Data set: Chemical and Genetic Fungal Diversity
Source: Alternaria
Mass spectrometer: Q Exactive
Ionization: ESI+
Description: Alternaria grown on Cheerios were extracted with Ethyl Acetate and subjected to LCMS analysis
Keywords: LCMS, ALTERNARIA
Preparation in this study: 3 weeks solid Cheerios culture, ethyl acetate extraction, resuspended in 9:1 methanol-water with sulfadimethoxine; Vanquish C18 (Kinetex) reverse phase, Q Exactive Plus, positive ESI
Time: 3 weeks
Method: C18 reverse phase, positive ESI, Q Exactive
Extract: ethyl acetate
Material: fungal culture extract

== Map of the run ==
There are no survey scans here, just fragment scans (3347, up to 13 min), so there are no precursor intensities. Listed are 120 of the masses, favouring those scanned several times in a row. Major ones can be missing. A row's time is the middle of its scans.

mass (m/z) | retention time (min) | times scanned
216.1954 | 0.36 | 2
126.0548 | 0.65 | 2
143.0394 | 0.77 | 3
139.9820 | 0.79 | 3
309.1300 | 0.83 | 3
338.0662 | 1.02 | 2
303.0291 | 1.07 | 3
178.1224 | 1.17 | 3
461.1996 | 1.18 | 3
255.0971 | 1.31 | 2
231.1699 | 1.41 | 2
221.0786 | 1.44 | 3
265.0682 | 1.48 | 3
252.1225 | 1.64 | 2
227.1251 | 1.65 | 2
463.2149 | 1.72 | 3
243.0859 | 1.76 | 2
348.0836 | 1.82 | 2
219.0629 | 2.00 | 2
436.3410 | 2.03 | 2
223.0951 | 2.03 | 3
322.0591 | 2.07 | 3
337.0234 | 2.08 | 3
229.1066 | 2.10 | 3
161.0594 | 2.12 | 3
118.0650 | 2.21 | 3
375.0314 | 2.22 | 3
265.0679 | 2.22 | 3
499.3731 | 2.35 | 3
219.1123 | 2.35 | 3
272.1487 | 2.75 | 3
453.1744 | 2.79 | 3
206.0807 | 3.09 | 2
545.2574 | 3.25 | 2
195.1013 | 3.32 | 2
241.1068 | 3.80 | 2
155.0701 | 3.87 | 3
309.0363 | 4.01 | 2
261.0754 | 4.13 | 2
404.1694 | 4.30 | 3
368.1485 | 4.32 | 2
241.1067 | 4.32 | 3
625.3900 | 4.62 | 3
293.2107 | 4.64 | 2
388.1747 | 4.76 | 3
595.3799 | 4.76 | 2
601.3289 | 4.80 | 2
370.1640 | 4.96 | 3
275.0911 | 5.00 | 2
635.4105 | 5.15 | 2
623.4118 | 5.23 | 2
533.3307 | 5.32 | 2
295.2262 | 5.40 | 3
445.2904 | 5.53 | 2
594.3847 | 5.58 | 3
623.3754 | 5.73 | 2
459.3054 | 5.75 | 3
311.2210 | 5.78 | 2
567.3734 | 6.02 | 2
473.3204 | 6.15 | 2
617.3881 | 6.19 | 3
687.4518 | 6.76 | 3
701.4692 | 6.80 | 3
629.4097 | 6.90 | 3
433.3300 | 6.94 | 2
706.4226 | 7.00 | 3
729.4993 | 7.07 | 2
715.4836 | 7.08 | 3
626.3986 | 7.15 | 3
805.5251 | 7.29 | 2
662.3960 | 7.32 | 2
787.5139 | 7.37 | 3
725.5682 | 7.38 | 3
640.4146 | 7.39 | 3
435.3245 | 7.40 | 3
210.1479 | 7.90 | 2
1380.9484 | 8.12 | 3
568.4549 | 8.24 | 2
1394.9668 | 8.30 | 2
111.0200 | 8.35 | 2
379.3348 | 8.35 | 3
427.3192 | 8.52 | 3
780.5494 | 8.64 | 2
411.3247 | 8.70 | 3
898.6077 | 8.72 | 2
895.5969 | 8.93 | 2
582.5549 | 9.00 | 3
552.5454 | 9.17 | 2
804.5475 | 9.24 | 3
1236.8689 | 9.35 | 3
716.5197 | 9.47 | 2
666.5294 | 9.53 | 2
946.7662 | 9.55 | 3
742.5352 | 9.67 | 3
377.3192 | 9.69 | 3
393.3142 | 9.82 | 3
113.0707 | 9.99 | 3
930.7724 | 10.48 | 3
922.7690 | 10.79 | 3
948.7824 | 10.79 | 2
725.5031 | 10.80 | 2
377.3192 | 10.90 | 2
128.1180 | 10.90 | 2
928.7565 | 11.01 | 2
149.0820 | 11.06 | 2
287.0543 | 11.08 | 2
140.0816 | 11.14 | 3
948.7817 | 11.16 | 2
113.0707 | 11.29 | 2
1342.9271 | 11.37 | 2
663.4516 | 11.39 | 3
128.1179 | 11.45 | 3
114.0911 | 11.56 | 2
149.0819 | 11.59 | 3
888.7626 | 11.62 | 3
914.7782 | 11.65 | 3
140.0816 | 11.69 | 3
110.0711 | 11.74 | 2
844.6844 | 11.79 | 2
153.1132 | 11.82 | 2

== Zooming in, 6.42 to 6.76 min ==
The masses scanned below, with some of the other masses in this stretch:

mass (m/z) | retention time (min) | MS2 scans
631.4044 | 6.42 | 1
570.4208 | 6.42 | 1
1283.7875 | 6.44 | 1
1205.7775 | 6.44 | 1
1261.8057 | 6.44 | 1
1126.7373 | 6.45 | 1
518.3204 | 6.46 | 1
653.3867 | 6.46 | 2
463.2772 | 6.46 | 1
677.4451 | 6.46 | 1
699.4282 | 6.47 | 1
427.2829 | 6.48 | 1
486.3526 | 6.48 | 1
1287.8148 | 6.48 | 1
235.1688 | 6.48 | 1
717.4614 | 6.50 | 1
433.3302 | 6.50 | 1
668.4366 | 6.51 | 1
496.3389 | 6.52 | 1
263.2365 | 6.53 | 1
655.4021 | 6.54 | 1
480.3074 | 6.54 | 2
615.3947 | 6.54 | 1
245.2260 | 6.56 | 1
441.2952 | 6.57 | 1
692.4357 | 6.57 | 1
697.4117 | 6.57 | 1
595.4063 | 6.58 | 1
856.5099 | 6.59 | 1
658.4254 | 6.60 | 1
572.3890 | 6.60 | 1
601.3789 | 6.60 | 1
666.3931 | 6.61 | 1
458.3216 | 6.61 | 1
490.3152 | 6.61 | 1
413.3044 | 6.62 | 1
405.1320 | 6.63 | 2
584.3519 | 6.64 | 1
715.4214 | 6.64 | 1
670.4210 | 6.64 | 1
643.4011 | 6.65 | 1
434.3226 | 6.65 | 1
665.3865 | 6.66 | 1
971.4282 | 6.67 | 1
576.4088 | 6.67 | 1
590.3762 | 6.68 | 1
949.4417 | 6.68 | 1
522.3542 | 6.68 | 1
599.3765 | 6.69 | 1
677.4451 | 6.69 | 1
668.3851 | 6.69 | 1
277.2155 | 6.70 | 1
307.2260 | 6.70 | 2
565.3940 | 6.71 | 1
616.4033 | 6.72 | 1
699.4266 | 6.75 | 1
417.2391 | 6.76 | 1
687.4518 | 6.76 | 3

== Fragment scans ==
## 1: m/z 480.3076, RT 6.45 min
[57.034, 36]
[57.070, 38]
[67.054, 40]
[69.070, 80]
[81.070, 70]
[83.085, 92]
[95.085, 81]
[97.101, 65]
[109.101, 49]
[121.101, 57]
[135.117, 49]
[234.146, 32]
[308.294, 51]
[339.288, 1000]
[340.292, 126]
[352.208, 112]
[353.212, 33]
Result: LPE 18:1, C23H46NO7P, [M+H]+; lysophosphatidylethanolamine by its class-specific fragments.
Peaks:
  339.288: C21H39O3+
  308.294: C20H38NO+
  135.117: C10H15+
  121.101: C9H13+
  109.101: C8H13+
  97.101: C7H13+
  95.085: C7H11+
  83.085: C6H11+
  81.070: C6H9+
  69.070: C5H9+
  67.054: C5H7+

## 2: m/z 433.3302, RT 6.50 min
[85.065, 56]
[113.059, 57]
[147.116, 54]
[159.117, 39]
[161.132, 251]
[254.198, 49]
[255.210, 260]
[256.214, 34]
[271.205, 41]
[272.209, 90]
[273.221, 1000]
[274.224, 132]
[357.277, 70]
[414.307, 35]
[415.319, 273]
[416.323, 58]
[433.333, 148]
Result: Likely formula C27H44O4 ([M+H]+, ion C27H45O4+). (p = 0.96).
Peaks:
  433.333: C27H45O4+ precursor
  415.319: C27H43O3+ loss of H2O
  357.277: C24H37O2+ loss of C3H8O2
  273.221: C19H29O+
  271.205: C19H27O+
  255.210: C19H27+
  161.132: C12H17+
  147.116: C11H15+
  113.059: C6H9O2+
  85.065: C5H9O+

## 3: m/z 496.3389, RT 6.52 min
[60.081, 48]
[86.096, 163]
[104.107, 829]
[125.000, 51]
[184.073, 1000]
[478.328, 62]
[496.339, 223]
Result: lysophosphatidylcholine; LPC 16:0; C24H50NO7P; [M+H]+.
Peaks:
  496.339: C24H51NO7P+ precursor
  478.328: C24H49NO6P+ loss of H2O
  184.073: C5H15NO4P+
  125.000: C2H6O4P+
  104.107: C5H14NO+
  86.096: C5H12N+
  60.081: C3H10N+

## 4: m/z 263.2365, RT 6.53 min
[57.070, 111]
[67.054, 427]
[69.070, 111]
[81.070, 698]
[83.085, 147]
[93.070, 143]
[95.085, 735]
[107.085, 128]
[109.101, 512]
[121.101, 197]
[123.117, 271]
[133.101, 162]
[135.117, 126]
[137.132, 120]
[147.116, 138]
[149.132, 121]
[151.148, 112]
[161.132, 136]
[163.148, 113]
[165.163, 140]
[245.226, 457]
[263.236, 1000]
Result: The ion is C18H31O+. (p = 1.00). Class: Fatty Acyls.
Peaks:
  263.236: C18H31O+ precursor
  245.226: C18H29+ loss of H2O
  165.163: C12H21+ loss of C6H10O
  163.148: C12H19+
  161.132: C12H17+
  151.148: C11H19+
  149.132: C11H17+
  147.116: C11H15+
  137.132: C10H17+
  135.117: C10H15+
  133.101: C10H13+
  123.117: C9H15+
  121.101: C9H13+
  109.101: C8H13+
  107.085: C8H11+
  95.085: C7H11+
  93.070: C7H9+
  83.085: C6H11+
  81.070: C6H9+
  69.070: C5H9+
  67.054: C5H7+
  57.070: C4H9+

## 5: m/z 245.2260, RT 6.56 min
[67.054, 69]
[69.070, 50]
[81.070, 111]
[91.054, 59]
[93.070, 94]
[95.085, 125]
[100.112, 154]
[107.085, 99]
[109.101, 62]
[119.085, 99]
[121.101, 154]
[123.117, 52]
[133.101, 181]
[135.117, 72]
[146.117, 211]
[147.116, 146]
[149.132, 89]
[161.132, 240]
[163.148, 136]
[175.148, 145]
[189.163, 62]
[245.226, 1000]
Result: The ion is C18H29+. (p = 1.00).
Candidates for C18H30O [M+H-H2O]+, with the chance of each:
  octadeca-7,9,12,15-tetraen-6-ol, CCC=CCC=CCC=CC=CC(O)CCCCC: 26%
  octadeca-3,6,10,12-tetraen-9-ol, CCC=CCC=CCC(O)C=CC=CCCCCC: 6%
  octadeca-4,6,9,12-tetraen-3-ol, CCCCCC=CCC=CCC=CC=CC(O)CC: 4%
  not listed: 64%
Peaks:
  245.226: C18H29+ precursor
  189.163: C14H21+ loss of C4H8
  175.148: C13H19+ loss of C5H10
  163.148: C12H19+ loss of C6H10
  161.132: C12H17+ loss of C6H12
  149.132: C11H17+ loss of C7H12
  147.116: C11H15+ loss of C7H14
  135.117: C10H15+
  133.101: C10H13+
  123.117: C9H15+
  121.101: C9H13+
  119.085: C9H11+
  109.101: C8H13+
  107.085: C8H11+
  95.085: C7H11+
  93.070: C7H9+
  91.054: C7H7+
  81.070: C6H9+
  69.070: C5H9+
  67.054: C5H7+

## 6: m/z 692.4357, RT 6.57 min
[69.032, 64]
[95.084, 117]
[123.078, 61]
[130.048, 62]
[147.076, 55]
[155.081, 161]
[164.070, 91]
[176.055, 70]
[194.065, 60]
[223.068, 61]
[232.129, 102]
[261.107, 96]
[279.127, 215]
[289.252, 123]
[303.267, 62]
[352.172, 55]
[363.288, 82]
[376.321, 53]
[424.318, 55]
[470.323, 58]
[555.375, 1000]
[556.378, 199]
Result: Fragments with one fitting formula: 155.081 C7H11N2O2+, 147.076 C5H11N2O3+. Formula: undetermined. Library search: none.

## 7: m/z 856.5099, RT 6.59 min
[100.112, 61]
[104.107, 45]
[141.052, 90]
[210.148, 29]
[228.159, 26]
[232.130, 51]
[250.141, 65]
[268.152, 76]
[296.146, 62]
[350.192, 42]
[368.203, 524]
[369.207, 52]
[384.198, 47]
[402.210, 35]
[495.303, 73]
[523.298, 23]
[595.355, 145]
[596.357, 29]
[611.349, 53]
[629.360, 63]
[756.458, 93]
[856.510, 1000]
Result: Fragments with one fitting formula: 104.107 C5H14NO+, 100.112 C6H14N+. Formula: undetermined. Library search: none.

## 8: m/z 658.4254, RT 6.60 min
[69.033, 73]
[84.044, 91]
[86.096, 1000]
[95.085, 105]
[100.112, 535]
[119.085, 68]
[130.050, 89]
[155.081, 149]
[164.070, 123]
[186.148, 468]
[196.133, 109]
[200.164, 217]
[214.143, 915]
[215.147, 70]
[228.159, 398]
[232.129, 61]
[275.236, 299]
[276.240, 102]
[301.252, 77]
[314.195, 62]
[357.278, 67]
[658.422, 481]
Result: Tentative formulas, best first: C33H60N3O10+, score 0.71. Under C33H60N3O10+: fragments: 357.278 C24H37O2+, 314.195 C16H28NO5+, 301.252 C21H33O+, 275.236 C19H31O+, 232.129 C9H18N3O4+, 228.159 C12H22NO3+, 214.143 C11H20NO3+, 200.164 C11H22NO2+, 196.133 C11H18NO2+, 186.148 C10H20NO2+, 164.070 C9H10NO2+, 155.081 C7H11N2O2+, 130.050 C5H8NO3+, 119.085 C9H11+, 100.112 C6H14N+, 95.085 C7H11+, 86.096 C5H12N+, 84.044 C4H6NO+, 69.033 C4H5O+. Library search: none.

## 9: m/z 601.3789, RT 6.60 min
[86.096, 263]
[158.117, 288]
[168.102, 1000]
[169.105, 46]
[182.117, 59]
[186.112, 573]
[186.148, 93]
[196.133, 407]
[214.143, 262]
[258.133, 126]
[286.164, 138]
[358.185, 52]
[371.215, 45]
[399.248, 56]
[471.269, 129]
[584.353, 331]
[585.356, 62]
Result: Tentatively CC1OC(=O)C(C(C)C)N(C)C(=O)C(C)OC(=O)C(C(C)C)N(C)C(=O)C(C(C)C)OC(=O)C(C(C)C)N(C)C1=O or a related isomer (C29H49N3O9, [M+NH4]+). (p = 0.52).
Candidates for C29H49N3O9 [M+NH4]+, with the chance of each:
  CC1OC(=O)C(C(C)C)N(C)C(=O)C(C)OC(=O)C(C(C)C)N(C)C(=O)C(C(C)C)OC(=O)C(C(C)C)N(C)C1=O: 18%
  not listed: 82%
Peaks:
  584.353: C29H50N3O9+ loss of NH3
  471.269: C23H39N2O8+
  399.248: C20H35N2O6+
  358.185: C17H28NO7+
  286.164: C14H24NO5+
  258.133: C12H20NO5+
  214.143: C11H20NO3+
  196.133: C11H18NO2+
  186.148: C10H20NO2+
  186.112: C9H16NO3+
  182.117: C10H16NO2+
  168.102: C9H14NO2+
  158.117: C8H16NO2+
  86.096: C5H12N+

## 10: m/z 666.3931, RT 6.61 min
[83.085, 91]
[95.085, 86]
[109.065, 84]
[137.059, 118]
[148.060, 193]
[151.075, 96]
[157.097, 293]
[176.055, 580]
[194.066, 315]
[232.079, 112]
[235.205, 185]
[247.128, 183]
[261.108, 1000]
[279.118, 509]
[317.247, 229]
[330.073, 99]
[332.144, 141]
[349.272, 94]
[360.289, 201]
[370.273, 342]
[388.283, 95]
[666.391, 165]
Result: Fragments with one fitting formula: 157.097 C7H13N2O2+, 109.065 C7H9O+, 95.085 C7H11+, 83.085 C6H11+. Tentative formulas, best first: C34H56N3O10+, score 0.09. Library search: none.

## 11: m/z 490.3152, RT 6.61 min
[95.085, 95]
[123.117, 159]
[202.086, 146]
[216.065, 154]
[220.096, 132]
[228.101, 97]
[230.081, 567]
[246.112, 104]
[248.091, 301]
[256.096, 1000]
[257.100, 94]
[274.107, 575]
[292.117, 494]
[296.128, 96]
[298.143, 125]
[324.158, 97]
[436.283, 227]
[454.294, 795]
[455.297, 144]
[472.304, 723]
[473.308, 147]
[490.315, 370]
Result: [M+H]+ of C28H43NO6; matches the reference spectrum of CCC(C)CC(C)C=C(C)C1OC(c2c(O)c(C3(O)CCC(=O)CC3O)cn(C)c2=O)CCC1C.
Peaks:
  490.315: C28H44NO6+ precursor
  472.304: C28H42NO5+ loss of H2O
  454.294: C28H40NO4+ loss of 2 H2O
  436.283: C28H38NO3+ loss of 3 H2O
  292.117: C15H18NO5+
  274.107: C15H16NO4+
  256.096: C15H14NO3+
  248.091: C13H14NO4+
  246.112: C14H16NO3+
  230.081: C13H12NO3+
  228.101: C14H14NO2+
  220.096: C12H14NO3+
  216.065: C12H10NO3+
  202.086: C12H12NO2+
  123.117: C9H15+

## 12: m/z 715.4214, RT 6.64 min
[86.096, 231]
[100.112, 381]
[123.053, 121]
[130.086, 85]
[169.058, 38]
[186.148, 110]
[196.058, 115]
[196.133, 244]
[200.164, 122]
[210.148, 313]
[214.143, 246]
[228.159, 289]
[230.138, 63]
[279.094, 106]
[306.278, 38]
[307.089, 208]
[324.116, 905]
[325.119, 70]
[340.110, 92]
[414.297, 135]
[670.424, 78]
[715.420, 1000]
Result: Fragments with one fitting formula: 130.086 C6H12NO2+, 100.112 C6H14N+, 86.096 C5H12N+. Commonly read as 86.096 (leucine or isoleucine immonium), though other structures fit. Formula: undetermined. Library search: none.

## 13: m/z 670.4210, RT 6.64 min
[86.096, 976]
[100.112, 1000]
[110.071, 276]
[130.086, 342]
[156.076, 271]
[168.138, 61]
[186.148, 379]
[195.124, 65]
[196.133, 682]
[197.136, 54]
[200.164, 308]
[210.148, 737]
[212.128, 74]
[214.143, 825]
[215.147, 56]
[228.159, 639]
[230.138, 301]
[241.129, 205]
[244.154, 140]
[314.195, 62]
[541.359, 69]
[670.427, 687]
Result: Fragments with one fitting formula: 168.138 C10H18NO+, 156.076 C6H10N3O2+, 130.086 C6H12NO2+, 110.071 C5H8N3+, 100.112 C6H14N+, 86.096 C5H12N+. Commonly read as 110.071 (histidine immonium), 86.096 (leucine or isoleucine immonium), though other structures fit. Formula: undetermined. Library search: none.

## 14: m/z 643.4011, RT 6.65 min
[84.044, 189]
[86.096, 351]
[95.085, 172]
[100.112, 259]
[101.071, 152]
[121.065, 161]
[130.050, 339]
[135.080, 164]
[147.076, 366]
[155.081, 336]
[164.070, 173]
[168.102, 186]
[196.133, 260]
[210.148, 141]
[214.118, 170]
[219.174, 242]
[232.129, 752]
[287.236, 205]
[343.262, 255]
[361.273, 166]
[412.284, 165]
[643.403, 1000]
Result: Tentative formulas, best first: C30H55N6O9+, score 0.56. The first would be C30H54N6O9 as [M+H]+. Under C30H55N6O9+: fragment formulas: 361.273 C23H37O3+, 343.262 C23H35O2+, 287.236 C20H31O+, 232.129 C9H18N3O4+, 219.174 C15H23O+, 214.118 C9H16N3O3+, 210.148 C12H20NO2+, 196.133 C11H18NO2+, 168.102 C9H14NO2+, 164.070 C9H10NO2+, 155.081 C7H11N2O2+, 147.076 C5H11N2O3+, 135.080 C9H11O+, 130.050 C5H8NO3+, 121.065 C8H9O+, 101.071 C4H9N2O+, 100.112 C6H14N+, 95.085 C7H11+, 86.096 C5H12N+, 84.044 C4H6NO+. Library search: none.

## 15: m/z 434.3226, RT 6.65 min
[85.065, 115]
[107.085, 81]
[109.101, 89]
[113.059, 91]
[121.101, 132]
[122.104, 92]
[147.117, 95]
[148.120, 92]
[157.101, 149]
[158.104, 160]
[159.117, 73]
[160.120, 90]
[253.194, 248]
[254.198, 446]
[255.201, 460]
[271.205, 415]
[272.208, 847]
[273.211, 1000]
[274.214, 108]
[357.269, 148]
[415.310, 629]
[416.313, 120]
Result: Fragments with one fitting formula: 159.117 C12H15+, 157.101 C12H13+, 147.117 C11H15+, 121.101 C9H13+, 113.059 C6H9O2+, 109.101 C8H13+, 107.085 C8H11+, 85.065 C5H9O+. Formula: undetermined. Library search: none.

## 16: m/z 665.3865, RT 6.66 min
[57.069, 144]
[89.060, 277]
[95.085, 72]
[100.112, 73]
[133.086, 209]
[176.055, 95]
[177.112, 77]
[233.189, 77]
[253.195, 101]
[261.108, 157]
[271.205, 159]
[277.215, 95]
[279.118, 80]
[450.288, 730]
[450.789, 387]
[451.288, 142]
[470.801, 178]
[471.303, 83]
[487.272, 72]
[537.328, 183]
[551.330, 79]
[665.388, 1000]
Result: Fragments with one fitting formula: 133.086 C6H13O3+, 100.112 C6H14N+, 95.085 C7H11+, 89.060 C4H9O2+, 57.069 C4H9+. Commonly read as 133.086 (polyethylene glycol unit), 89.060 (polyethylene glycol unit), though other structures fit. Formula: undetermined. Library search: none.

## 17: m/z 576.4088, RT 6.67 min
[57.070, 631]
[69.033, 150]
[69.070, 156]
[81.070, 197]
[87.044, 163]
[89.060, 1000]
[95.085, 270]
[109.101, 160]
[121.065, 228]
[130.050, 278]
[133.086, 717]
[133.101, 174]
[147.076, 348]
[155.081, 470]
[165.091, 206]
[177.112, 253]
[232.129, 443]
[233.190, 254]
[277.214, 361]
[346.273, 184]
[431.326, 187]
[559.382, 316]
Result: The ion is C30H58NO9+. (p = 0.99).
Peaks:
  559.382: C30H55O9+ loss of NH3
  233.190: C16H25O+
  177.112: C8H17O4+
  165.091: C10H13O2+
  133.101: C10H13+
  133.086: C6H13O3+
  121.065: C8H9O+
  109.101: C8H13+
  95.085: C7H11+
  89.060: C4H9O2+
  87.044: C4H7O2+
  81.070: C6H9+
  69.070: C5H9+
  69.033: C4H5O+
  57.070: C4H9+

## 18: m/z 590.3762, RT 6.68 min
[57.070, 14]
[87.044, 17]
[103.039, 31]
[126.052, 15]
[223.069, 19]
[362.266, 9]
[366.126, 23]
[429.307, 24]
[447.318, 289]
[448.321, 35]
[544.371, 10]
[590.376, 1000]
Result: Likely formula C30H53N3O7 ([M+Na]+, ion C30H53N3NaO7+). (p = 0.88).
Peaks:
  590.376: C30H53N3NaO7+ precursor
  447.318: C24H44N2NaO4+
  429.307: C24H42N2NaO3+
  366.126: C14H21N3NaO7+
  223.069: C8H12N2NaO4+
  126.052: C4H9NNaO2+
  103.039: C4H7O3+
  87.044: C4H7O2+
  57.070: C4H9+

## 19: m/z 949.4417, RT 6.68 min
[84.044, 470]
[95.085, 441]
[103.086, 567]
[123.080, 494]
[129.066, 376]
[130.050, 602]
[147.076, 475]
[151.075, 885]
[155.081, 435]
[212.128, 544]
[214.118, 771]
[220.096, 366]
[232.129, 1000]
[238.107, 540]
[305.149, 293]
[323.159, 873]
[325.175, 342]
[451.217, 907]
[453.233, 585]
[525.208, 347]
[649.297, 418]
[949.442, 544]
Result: Fragments with one fitting formula: 155.081 C7H11N2O2+, 147.076 C5H11N2O3+, 130.050 C5H8NO3+, 129.066 C5H9N2O2+, 123.080 C8H11O+, 103.086 C4H11N2O+, 95.085 C7H11+, 84.044 C4H6NO+. Commonly read as 84.044 (glutamate or glutamine fragment), though other structures fit. Formula: undetermined. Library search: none.

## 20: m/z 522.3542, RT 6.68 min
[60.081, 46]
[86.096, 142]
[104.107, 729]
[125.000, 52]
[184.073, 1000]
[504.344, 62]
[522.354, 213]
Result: lysophosphatidylcholine; LPC 18:1; C26H52NO7P; [M+H]+.
Peaks:
  522.354: C26H53NO7P+ precursor
  504.344: C26H51NO6P+ loss of H2O
  184.073: C5H15NO4P+
  125.000: C2H6O4P+
  104.107: C5H14NO+
  86.096: C5H12N+
  60.081: C3H10N+

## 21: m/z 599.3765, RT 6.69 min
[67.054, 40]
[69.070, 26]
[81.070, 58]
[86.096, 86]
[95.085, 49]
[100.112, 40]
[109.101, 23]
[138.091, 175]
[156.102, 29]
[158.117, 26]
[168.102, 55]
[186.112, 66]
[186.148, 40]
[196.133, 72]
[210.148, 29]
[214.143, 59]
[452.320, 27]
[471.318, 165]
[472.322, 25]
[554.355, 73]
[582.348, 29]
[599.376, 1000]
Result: Best ion formula, uncertain: C31H52N4NaO6+. Another ion of the same compound would help confirm this. (p = 0.74).
Peaks:
  599.376: C31H52N4NaO6+ precursor
  582.348: C31H49N3NaO6+ loss of NH3
  554.355: C30H49N3NaO5+ loss of CH3NO
  214.143: C11H20NO3+
  210.148: C12H20NO2+
  196.133: C11H18NO2+
  186.148: C10H20NO2+
  186.112: C9H16NO3+
  168.102: C9H14NO2+
  158.117: C8H16NO2+
  156.102: C8H14NO2+
  138.091: C8H12NO+
  109.101: C8H13+
  100.112: C6H14N+
  95.085: C7H11+
  86.096: C5H12N+
  81.070: C6H9+
  69.070: C5H9+
  67.054: C5H7+

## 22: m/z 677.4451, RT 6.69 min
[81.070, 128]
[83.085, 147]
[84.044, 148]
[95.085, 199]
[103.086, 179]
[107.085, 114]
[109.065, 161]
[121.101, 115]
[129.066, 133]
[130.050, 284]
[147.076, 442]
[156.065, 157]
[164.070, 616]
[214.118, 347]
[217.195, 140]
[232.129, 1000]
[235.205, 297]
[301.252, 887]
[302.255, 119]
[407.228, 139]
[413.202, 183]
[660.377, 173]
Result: Best ion formula, uncertain: C36H61N4O8+. A better scan would help confirm this. (p = 0.57).
Peaks:
  413.202: C18H29N4O7+
  407.228: C20H31N4O5+
  301.252: C21H33O+
  235.205: C16H27O+
  232.129: C9H18N3O4+
  217.195: C16H25+
  214.118: C9H16N3O3+
  164.070: C9H10NO2+
  156.065: C7H10NO3+
  147.076: C5H11N2O3+
  130.050: C5H8NO3+
  129.066: C5H9N2O2+
  121.101: C9H13+
  109.065: C7H9O+
  107.085: C8H11+
  103.086: C4H11N2O+
  95.085: C7H11+
  84.044: C4H6NO+
  83.085: C6H11+
  81.070: C6H9+

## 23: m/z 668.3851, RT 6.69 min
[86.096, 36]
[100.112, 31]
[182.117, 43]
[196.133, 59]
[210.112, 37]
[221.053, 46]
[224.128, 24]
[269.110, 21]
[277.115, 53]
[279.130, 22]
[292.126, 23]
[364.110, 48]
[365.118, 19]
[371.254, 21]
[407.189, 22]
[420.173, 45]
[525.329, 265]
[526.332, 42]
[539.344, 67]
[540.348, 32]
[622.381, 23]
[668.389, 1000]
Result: Likely formula C35H55N3O8 ([M+Na]+, ion C35H55N3NaO8+). Another ion of the same compound would help confirm this. (p = 0.89).
Peaks:
  668.389: C35H55N3NaO8+ precursor
  622.381: C34H53N3NaO6+ loss of CH2O2
  539.344: C30H48N2NaO5+
  525.329: C29H46N2NaO5+
  420.173: C18H27N3NaO7+
  365.118: C25H17O3+
  292.126: C12H19N3NaO4+
  279.130: C12H20N2NaO4+
  277.115: C12H18N2NaO4+
  269.110: C10H18N2NaO5+
  224.128: C12H18NO3+
  221.053: C8H10N2NaO4+
  210.112: C11H16NO3+
  196.133: C11H18NO2+
  182.117: C10H16NO2+
  100.112: C6H14N+
  86.096: C5H12N+

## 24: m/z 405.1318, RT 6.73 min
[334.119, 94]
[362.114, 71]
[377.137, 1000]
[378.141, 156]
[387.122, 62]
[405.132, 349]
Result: Best ion formula, uncertain: C24H21O6+. (p = 0.58).
Peaks:
  405.132: C24H21O6+ precursor
  387.122: C24H19O5+ loss of H2O
  377.137: C23H21O5+ loss of CO

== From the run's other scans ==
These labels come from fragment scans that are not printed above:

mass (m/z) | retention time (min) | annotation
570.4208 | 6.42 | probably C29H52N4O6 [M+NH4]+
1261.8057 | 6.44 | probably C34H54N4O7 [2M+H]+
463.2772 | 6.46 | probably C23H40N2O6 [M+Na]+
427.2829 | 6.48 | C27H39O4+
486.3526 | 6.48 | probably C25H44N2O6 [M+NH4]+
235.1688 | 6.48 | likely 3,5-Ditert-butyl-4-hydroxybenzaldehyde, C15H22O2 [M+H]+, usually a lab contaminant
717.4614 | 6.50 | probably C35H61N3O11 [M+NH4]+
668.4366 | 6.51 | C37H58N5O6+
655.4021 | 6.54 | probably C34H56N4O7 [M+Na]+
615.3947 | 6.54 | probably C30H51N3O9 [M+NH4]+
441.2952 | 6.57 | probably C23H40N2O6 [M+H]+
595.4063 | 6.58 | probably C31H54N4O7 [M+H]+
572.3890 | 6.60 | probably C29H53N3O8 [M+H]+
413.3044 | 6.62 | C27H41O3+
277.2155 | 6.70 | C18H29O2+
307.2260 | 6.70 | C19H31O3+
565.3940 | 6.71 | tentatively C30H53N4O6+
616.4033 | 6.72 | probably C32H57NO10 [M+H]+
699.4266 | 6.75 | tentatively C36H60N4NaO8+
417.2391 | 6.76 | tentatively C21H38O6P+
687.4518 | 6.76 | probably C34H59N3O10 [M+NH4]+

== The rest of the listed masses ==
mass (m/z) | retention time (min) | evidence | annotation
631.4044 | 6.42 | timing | probably [M+H]+ of the molecule that gives 1261.8057 (C34H54N4O7)
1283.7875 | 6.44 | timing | probably [2M+Na]+ of the molecule that gives 1261.8057 (C34H54N4O7)
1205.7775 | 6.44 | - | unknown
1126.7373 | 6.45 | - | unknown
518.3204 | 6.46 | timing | probably [M+Na]+ of the molecule that gives 496.3389 (LPC 16:0)
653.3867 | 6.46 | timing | probably [M+Na]+ of the molecule that gives 1261.8057 (C34H54N4O7)
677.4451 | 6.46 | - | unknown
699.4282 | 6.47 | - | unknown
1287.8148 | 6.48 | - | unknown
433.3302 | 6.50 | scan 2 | probably C27H44O4 [M+H]+
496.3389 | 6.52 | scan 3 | LPC 16:0, C24H50NO7P [M+H]+
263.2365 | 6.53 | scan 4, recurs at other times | C18H31O+ (perhaps background, or a peak's tail)
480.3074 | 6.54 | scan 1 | LPE 18:1, C23H46NO7P [M+H]+
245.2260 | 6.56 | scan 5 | C18H29+
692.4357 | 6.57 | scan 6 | unknown
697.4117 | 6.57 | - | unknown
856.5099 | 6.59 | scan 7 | unknown
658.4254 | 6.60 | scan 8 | unknown
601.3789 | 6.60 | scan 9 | tentatively CC1OC(=O)C(C(C)C)N(C)C(=O)C(C)OC(=O)C(C(C)C)N(C)C(=O)C(C(C)C)OC(=O)C(C(C)C)N(C)C1=O or an isomer, C29H49N3O9 [M+NH4]+
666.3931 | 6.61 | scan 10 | unknown
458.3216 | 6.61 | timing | probably [M+NH4]+ of the molecule that gives 441.2952 (C23H40N2O6)
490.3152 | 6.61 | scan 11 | putatively CCC(C)CC(C)C=C(C)C1OC(c2c(O)c(C3(O)CCC(=O)CC3O)cn(C)c2=O)CCC1C, C28H43NO6 [M+H]+
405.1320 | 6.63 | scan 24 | tentatively C24H21O6+
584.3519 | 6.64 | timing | probably [M+H]+ of the molecule that gives 601.3789 (C29H49N3O9)
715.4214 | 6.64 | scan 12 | unknown
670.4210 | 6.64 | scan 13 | unknown
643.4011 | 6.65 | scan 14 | unknown
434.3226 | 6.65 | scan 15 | unknown
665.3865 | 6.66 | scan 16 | unknown
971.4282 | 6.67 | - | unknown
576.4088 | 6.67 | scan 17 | C30H58NO9+
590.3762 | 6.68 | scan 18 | probably C30H53N3O7 [M+Na]+
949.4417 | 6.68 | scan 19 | unknown
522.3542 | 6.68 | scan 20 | LPC 18:1, C26H52NO7P [M+H]+
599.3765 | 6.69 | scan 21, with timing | tentatively C31H52N4NaO6+, though it may just be [M+H-NH3]+ of the molecule that gives 616.4033 (C32H57NO10)
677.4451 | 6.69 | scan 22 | tentatively C36H61N4O8+
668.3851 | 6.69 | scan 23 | probably C35H55N3O8 [M+Na]+

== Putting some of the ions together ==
- At 6.44 min, 4 masses probably come from one molecule, C34H54N4O7: 1261.8057 [2M+H]+, 631.4044 [M+H]+, 653.3867 [M+Na]+ and 1283.7875 [2M+Na]+.
- At 6.52 min, 2 masses probably come from one molecule, LPC 16:0 (C24H50NO7P): 496.3389 [M+H]+ and 518.3204 [M+Na]+.
- At 6.57 min, 2 masses probably come from one molecule, C23H40N2O6: 441.2952 [M+H]+ and 458.3216 [M+NH4]+.
- At 6.60 min, 2 masses probably come from one molecule, tentatively CC1OC(=O)C(C(C)C)N(C)C(=O)C(C)OC(=O)C(C(C)C)N(C)C(=O)C(C(C)C)OC(=O)C(C(C)C)N(C)C1=O or an isomer (C29H49N3O9): 601.3789 [M+NH4]+ and 584.3519 [M+H]+.